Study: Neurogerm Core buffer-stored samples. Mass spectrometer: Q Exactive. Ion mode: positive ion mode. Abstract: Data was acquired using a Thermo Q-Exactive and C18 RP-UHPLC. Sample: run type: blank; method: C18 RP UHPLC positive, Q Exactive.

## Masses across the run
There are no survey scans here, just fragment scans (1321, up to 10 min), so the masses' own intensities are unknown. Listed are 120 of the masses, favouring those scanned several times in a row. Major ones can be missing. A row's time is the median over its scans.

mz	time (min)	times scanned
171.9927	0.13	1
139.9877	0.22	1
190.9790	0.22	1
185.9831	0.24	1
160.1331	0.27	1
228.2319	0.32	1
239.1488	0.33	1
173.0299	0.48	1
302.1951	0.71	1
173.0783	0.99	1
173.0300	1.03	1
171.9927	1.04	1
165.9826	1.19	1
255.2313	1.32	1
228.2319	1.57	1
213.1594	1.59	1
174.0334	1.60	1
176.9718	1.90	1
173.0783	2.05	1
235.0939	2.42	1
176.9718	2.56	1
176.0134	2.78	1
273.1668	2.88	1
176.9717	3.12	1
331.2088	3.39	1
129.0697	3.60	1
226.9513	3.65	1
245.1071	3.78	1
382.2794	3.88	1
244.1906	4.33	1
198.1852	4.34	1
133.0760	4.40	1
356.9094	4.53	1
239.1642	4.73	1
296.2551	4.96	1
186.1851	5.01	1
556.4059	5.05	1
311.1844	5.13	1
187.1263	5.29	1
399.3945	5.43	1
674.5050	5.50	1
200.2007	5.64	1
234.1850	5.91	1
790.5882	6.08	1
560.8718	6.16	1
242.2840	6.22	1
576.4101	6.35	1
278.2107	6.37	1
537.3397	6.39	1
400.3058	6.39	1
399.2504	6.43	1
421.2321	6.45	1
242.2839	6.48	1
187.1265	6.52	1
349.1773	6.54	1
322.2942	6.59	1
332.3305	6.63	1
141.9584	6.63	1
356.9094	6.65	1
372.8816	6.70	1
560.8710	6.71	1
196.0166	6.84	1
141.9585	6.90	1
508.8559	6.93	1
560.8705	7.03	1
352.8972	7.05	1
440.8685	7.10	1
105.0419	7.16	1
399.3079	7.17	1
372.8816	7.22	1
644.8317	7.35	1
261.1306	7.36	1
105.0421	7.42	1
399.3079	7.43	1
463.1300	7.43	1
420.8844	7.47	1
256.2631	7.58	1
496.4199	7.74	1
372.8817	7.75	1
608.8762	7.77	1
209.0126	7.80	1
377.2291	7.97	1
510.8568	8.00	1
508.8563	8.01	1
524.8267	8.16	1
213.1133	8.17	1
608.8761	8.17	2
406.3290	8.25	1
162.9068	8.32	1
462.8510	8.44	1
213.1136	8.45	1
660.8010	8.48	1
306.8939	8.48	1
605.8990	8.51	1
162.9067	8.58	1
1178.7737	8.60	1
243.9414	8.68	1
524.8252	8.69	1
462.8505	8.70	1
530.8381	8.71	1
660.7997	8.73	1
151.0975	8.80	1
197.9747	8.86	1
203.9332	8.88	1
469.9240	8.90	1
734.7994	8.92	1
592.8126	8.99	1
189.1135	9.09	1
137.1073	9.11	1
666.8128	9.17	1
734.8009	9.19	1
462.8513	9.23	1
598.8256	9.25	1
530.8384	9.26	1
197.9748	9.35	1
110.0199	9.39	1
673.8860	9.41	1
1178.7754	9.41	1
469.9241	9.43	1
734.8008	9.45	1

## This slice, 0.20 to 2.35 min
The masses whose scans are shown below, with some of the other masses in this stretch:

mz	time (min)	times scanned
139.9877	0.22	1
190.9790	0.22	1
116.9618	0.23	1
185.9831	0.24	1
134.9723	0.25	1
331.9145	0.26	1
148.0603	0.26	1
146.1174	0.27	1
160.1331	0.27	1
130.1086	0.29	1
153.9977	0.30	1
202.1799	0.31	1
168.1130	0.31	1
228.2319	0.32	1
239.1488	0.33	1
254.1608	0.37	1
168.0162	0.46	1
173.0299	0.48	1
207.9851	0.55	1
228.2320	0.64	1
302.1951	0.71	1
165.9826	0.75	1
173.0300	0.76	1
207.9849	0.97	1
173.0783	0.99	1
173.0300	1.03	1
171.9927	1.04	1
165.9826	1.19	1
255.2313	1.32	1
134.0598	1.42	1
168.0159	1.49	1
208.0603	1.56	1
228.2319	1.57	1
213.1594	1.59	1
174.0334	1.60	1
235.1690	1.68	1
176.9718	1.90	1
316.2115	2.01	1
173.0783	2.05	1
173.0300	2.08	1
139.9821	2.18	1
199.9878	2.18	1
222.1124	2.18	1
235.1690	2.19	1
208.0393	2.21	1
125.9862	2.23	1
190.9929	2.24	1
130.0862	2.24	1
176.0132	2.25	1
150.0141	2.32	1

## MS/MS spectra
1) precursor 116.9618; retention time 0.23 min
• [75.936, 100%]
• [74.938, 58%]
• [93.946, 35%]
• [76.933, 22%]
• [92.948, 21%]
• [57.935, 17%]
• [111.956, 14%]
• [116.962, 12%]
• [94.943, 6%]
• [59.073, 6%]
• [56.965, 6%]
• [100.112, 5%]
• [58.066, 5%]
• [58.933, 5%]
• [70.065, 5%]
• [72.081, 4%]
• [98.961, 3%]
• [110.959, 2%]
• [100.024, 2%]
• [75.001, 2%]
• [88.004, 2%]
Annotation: Reads as inorganic or metal-containing ion. Estimated probability 0.80.

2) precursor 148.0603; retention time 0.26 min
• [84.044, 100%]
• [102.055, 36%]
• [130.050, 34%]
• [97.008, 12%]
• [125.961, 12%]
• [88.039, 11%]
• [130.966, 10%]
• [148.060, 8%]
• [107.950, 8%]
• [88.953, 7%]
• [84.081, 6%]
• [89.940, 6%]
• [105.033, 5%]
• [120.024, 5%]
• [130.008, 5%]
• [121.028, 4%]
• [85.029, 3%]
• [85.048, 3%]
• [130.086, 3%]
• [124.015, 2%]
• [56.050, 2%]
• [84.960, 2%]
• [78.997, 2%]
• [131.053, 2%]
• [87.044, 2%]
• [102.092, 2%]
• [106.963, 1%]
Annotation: [M+H]+ of C5H9NO4: glutamic acid, NC(CCC(=O)O)C(=O)O. Estimated probability 0.91. Class: Carboxylic acids and derivatives.
Peak formulas, by exact mass:
m/z 148.060 C5H10NO4+ precursor
m/z 130.050 C5H8NO3+ (H2O lost)
m/z 102.055 C4H8NO2+ (CH2O2 lost)
m/z 88.039 C3H6NO2+ (C2H4O2 lost)
m/z 84.044 C4H6NO+ (CH2O2 + H2O lost)
Chance of each structure for C5H9NO4 [M+H]+:
glutamic acid, NC(CCC(=O)O)C(=O)O, p=91%
not listed, p=9%

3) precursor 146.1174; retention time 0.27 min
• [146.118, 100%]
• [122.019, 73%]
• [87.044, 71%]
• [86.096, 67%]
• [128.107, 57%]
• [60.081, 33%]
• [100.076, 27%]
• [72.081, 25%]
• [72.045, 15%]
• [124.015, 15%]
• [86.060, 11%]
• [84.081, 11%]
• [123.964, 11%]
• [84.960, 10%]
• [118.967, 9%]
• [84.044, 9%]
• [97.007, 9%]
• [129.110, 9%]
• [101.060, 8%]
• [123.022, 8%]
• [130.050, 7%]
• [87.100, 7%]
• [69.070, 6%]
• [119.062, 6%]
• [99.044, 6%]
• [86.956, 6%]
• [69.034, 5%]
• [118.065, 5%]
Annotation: Composition C7H16NO2+; not identified further. Estimated probability 0.99.
Peak formulas, by exact mass:
m/z 146.118 C7H16NO2+ precursor
m/z 128.107 C7H14NO+ (H2O lost)
m/z 101.060 C5H9O2+ (C2H7N lost)
m/z 100.076 C5H10NO+ (C2H6O lost)
m/z 87.044 C4H7O2+ (C3H9N lost)
m/z 86.096 C5H12N+ (C2H4O2 lost)
m/z 86.060 C4H8NO+ (C3H8O lost)
m/z 84.081 C5H10N+ (C2H6O2 lost)
m/z 84.044 C4H6NO+
m/z 72.081 C4H10N+ (C3H6O2 lost)
m/z 72.045 C3H6NO+ (C4H10O lost)
m/z 69.070 C5H9+ (C2H7NO2 lost)
m/z 69.034 C4H5O+
m/z 60.081 C3H10N+ (C4H6O2 lost)

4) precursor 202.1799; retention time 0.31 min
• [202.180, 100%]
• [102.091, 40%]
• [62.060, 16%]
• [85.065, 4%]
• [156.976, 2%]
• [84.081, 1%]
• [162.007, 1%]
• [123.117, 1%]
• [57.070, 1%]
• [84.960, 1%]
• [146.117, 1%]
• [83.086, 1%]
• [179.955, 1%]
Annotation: Putatively 4-Hydroxy-1-(2-hydroxyethyl)-2,2,6,6-tetramethylpiperidine (C11H23NO2, [M+H]+): CC1(C)CC(O)CC(C)(C)N1CCO.
Peak formulas, by exact mass:
m/z 202.180 C11H24NO2+ precursor
m/z 146.117 C7H16NO2+ (C4H8 lost)
m/z 123.117 C9H15+
m/z 102.091 C5H12NO+ (C6H12O lost)
m/z 85.065 C5H9O+ (C6H15NO lost)
m/z 84.081 C5H10N+ tetrahydropyridinium (piperidine type)
m/z 83.086 C6H11+ (C5H13NO2 lost)
m/z 62.060 C2H8NO+ (C9H16O lost)

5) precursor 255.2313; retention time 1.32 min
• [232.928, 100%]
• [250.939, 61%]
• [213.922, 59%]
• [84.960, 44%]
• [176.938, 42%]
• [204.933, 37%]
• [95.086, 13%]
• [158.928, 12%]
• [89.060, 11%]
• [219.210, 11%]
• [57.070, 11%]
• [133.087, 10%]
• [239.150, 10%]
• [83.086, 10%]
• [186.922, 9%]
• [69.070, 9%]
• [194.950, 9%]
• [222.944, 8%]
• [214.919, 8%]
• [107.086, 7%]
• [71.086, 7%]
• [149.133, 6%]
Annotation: Ion formula probably C16H31O2+. Much of the strong signal is not assigned to this ion.

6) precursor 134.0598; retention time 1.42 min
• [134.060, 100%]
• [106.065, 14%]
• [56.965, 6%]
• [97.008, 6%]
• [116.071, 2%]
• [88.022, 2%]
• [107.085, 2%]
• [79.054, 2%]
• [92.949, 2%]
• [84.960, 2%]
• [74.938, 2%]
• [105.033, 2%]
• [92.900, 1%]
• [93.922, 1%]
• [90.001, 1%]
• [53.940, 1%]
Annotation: Likely formula C8H7NO ([M+H]+, ion C8H8NO+).

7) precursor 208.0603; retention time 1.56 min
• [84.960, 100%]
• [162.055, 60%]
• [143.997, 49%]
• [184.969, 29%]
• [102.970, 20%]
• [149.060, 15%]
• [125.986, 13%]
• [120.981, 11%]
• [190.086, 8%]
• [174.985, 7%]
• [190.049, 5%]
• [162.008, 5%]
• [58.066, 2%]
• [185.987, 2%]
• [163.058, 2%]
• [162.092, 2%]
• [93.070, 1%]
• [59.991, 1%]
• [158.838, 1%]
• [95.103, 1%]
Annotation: Likely calcium adduct ion: CaC4H14N3O4+. Estimated probability 0.60.

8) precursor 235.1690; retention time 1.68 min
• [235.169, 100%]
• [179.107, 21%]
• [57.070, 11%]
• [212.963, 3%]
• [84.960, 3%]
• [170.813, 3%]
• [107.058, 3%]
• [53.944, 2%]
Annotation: Likely formula C15H22O2 ([M+H]+, ion C15H23O2+). Estimated probability 0.97.
Peak formulas, by exact mass:
m/z 235.169 C15H23O2+ precursor
m/z 179.107 C11H15O2+ (C4H8 lost)
m/z 57.070 C4H9+ (C11H14O2 lost)
Chance of each structure for C15H22O2 [M+H]+:
3,5-Ditert-butyl-4-hydroxybenzaldehyde, CC(C)(C)c1cc(C=O)cc(C(C)(C)C)c1O, p=38%
3,5-Di-tert-butylsalicylaldehyde, CC(C)(C)c1cc(C=O)c(O)c(C(C)(C)C)c1, p=5%
butan-2-yl 4-tert-butylbenzoate, CCC(C)OC(=O)c1ccc(C(C)(C)C)cc1, p=4%
not listed, p=53%

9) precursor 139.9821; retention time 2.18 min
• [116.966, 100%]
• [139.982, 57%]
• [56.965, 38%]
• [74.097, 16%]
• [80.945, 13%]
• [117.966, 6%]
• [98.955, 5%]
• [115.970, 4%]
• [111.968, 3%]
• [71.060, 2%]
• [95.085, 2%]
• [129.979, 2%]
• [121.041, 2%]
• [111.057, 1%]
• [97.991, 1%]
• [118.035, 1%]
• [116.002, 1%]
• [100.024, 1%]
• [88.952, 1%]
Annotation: Reads as inorganic or metal-containing ion. Estimated probability 0.80.

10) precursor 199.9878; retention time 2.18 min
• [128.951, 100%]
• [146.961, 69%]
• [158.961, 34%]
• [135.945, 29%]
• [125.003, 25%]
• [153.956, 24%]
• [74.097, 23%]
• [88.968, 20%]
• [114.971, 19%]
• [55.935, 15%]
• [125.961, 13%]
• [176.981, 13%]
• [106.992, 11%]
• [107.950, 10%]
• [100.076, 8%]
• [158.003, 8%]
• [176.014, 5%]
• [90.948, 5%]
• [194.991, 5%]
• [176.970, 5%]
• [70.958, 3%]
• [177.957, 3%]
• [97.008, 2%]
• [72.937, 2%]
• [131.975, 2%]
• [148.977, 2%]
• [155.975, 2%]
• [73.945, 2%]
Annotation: Reads as inorganic or metal-containing ion. Estimated probability 0.80.

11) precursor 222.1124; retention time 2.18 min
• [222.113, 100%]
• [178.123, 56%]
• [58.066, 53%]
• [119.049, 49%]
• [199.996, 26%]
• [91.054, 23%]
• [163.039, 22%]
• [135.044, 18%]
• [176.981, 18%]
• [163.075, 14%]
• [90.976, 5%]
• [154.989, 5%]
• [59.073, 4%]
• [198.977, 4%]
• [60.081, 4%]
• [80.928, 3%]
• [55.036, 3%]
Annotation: Ion formula probably C12H16NO3+. Estimated probability 0.77.
Peak formulas, by exact mass:
m/z 222.113 C12H16NO3+ precursor
m/z 178.123 C11H16NO+ (CO2 lost)
m/z 163.075 C10H11O2+ (C2H5NO lost)
m/z 163.039 C9H7O3+ (C3H9N lost)
m/z 135.044 C8H7O2+ (C4H9NO lost)
m/z 119.049 C8H7O+ (C4H9NO2 lost)
m/z 91.054 C7H7+ (C5H9NO3 lost)
m/z 60.081 C3H10N+ (C9H6O3 lost)
m/z 58.066 C3H8N+ (C9H8O3 lost)

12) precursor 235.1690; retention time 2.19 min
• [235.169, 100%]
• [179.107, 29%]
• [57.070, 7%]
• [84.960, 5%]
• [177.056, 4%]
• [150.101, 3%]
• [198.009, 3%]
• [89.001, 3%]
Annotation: Tentatively 3,5-Ditert-butyl-4-hydroxybenzaldehyde, CC(C)(C)c1cc(C=O)cc(C(C)(C)C)c1O (C15H22O2, [M+H]+). Estimated probability 0.66.
Peak formulas, by exact mass:
m/z 235.169 C15H23O2+ precursor
m/z 179.107 C11H15O2+ (C4H8 lost)
m/z 57.070 C4H9+ (C11H14O2 lost)
Chance of each structure for C15H22O2 [M+H]+:
3,5-Ditert-butyl-4-hydroxybenzaldehyde, CC(C)(C)c1cc(C=O)cc(C(C)(C)C)c1O, p=66%
3,5-Di-tert-butylsalicylaldehyde, CC(C)(C)c1cc(C=O)c(O)c(C(C)(C)C)c1, p=19%
3,5-Di-tert-butylbenzoic acid, CC(C)(C)c1cc(C(=O)O)cc(C(C)(C)C)c1, p=3%
not listed, p=12%

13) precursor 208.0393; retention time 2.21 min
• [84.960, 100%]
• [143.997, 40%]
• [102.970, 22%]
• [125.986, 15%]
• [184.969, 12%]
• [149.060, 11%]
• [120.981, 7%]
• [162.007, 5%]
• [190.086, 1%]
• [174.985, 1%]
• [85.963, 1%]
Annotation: Likely calcium adduct ion: CaC7H10N3O2+. Estimated probability 0.80.

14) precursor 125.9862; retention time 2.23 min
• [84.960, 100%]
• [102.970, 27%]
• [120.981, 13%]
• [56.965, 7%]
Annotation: Likely calcium adduct ion: CaC3H4NO2+. Estimated probability 0.65.

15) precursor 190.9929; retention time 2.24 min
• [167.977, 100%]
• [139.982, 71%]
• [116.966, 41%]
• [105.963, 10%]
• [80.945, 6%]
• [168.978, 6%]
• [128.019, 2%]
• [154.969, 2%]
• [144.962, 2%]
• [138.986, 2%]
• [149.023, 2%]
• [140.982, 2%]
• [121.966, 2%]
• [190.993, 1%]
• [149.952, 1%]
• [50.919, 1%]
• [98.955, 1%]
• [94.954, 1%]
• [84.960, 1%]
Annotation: Reads as inorganic or metal-containing ion. Estimated probability 0.80.

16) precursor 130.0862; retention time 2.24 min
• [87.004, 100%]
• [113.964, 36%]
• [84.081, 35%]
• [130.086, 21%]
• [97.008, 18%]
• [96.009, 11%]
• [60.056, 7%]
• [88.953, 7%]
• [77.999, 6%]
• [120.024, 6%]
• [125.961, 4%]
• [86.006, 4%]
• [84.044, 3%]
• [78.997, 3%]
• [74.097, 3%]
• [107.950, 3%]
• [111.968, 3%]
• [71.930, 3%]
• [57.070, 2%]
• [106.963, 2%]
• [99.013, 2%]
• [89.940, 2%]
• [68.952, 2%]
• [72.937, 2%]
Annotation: Likely formula C6H11NO2 ([M+H]+, ion C6H12NO2+). Much of the strong signal is not assigned to this ion.

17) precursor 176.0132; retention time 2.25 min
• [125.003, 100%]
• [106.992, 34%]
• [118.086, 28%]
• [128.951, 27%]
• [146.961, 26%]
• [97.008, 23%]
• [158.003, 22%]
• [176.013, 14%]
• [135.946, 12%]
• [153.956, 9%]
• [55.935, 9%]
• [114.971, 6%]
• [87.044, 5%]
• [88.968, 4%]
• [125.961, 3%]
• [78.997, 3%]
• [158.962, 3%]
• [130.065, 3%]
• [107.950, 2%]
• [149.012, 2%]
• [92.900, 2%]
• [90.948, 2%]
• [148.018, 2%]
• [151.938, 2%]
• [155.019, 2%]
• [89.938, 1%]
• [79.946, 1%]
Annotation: Formula candidates: C4H6N3O3S+, score 0.08. Mass differences fit H2O to 158.003.

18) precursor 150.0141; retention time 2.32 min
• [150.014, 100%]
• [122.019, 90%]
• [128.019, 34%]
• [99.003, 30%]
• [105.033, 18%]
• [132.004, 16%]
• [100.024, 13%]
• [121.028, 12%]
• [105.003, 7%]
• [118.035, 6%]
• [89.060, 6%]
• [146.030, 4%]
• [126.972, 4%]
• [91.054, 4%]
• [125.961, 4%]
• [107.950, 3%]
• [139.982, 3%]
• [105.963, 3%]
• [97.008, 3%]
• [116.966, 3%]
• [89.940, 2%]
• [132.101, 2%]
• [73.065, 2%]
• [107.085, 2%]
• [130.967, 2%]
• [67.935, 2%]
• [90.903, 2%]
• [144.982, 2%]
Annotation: Likely magnesium adduct ion: MgC4H7O3Na+. Estimated probability 0.51.

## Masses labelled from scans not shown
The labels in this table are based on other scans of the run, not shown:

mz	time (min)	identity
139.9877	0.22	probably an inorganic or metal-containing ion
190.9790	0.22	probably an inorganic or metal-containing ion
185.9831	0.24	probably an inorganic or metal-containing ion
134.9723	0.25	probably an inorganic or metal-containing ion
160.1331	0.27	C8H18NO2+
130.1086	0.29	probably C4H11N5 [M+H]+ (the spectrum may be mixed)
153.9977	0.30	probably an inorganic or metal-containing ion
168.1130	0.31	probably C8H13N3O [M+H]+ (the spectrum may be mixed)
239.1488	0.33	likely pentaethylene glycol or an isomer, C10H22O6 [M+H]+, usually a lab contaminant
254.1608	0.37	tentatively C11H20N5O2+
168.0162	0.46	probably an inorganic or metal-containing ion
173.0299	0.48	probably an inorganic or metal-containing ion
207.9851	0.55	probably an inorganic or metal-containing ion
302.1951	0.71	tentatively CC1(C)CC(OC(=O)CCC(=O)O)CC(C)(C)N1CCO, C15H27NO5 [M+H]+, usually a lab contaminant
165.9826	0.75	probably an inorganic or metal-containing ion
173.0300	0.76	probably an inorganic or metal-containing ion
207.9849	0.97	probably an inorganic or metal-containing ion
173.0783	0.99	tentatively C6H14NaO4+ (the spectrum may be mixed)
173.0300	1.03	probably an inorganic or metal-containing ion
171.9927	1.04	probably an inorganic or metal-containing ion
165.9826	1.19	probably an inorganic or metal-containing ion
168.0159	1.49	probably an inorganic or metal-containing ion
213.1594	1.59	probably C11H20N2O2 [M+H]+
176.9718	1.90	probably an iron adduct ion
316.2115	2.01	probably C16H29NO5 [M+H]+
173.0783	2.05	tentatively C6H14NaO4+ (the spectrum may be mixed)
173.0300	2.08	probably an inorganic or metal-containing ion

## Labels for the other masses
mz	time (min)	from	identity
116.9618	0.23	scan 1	probably an inorganic or metal-containing ion
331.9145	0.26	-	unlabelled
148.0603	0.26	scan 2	glutamic acid, C5H9NO4 [M+H]+
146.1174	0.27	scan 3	C7H16NO2+
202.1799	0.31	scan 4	putatively 4-Hydroxy-1-(2-hydroxyethyl)-2,2,6,6-tetramethylpiperidine, C11H23NO2 [M+H]+, usually a lab contaminant
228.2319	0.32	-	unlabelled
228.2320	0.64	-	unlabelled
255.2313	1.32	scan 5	tentatively C16H31O2+ (the spectrum may be mixed)
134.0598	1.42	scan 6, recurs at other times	probably C8H7NO [M+H]+ (perhaps background, or a peak's tail)
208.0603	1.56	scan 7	probably a calcium adduct ion
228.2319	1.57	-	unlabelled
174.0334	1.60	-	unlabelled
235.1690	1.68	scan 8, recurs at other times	probably C15H22O2 [M+H]+ (perhaps background, or a peak's tail)
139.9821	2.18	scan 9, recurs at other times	probably an inorganic or metal-containing ion (perhaps background, or a peak's tail)
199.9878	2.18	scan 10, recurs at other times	probably an inorganic or metal-containing ion (perhaps background, or a peak's tail)
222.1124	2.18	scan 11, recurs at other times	tentatively C12H16NO3+ (perhaps background, or a peak's tail)
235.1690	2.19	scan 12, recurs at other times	tentatively 3,5-Ditert-butyl-4-hydroxybenzaldehyde, C15H22O2 [M+H]+, usually a lab contaminant (perhaps background, or a peak's tail)
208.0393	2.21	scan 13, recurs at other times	probably a calcium adduct ion (perhaps background, or a peak's tail)
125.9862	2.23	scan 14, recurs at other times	probably a calcium adduct ion (perhaps background, or a peak's tail)
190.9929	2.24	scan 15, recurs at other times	probably an inorganic or metal-containing ion (perhaps background, or a peak's tail)
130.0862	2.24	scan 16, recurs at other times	probably C6H11NO2 [M+H]+ (the spectrum may be mixed) (perhaps background, or a peak's tail)
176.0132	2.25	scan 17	unlabelled
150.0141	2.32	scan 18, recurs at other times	probably a magnesium adduct ion (perhaps background, or a peak's tail)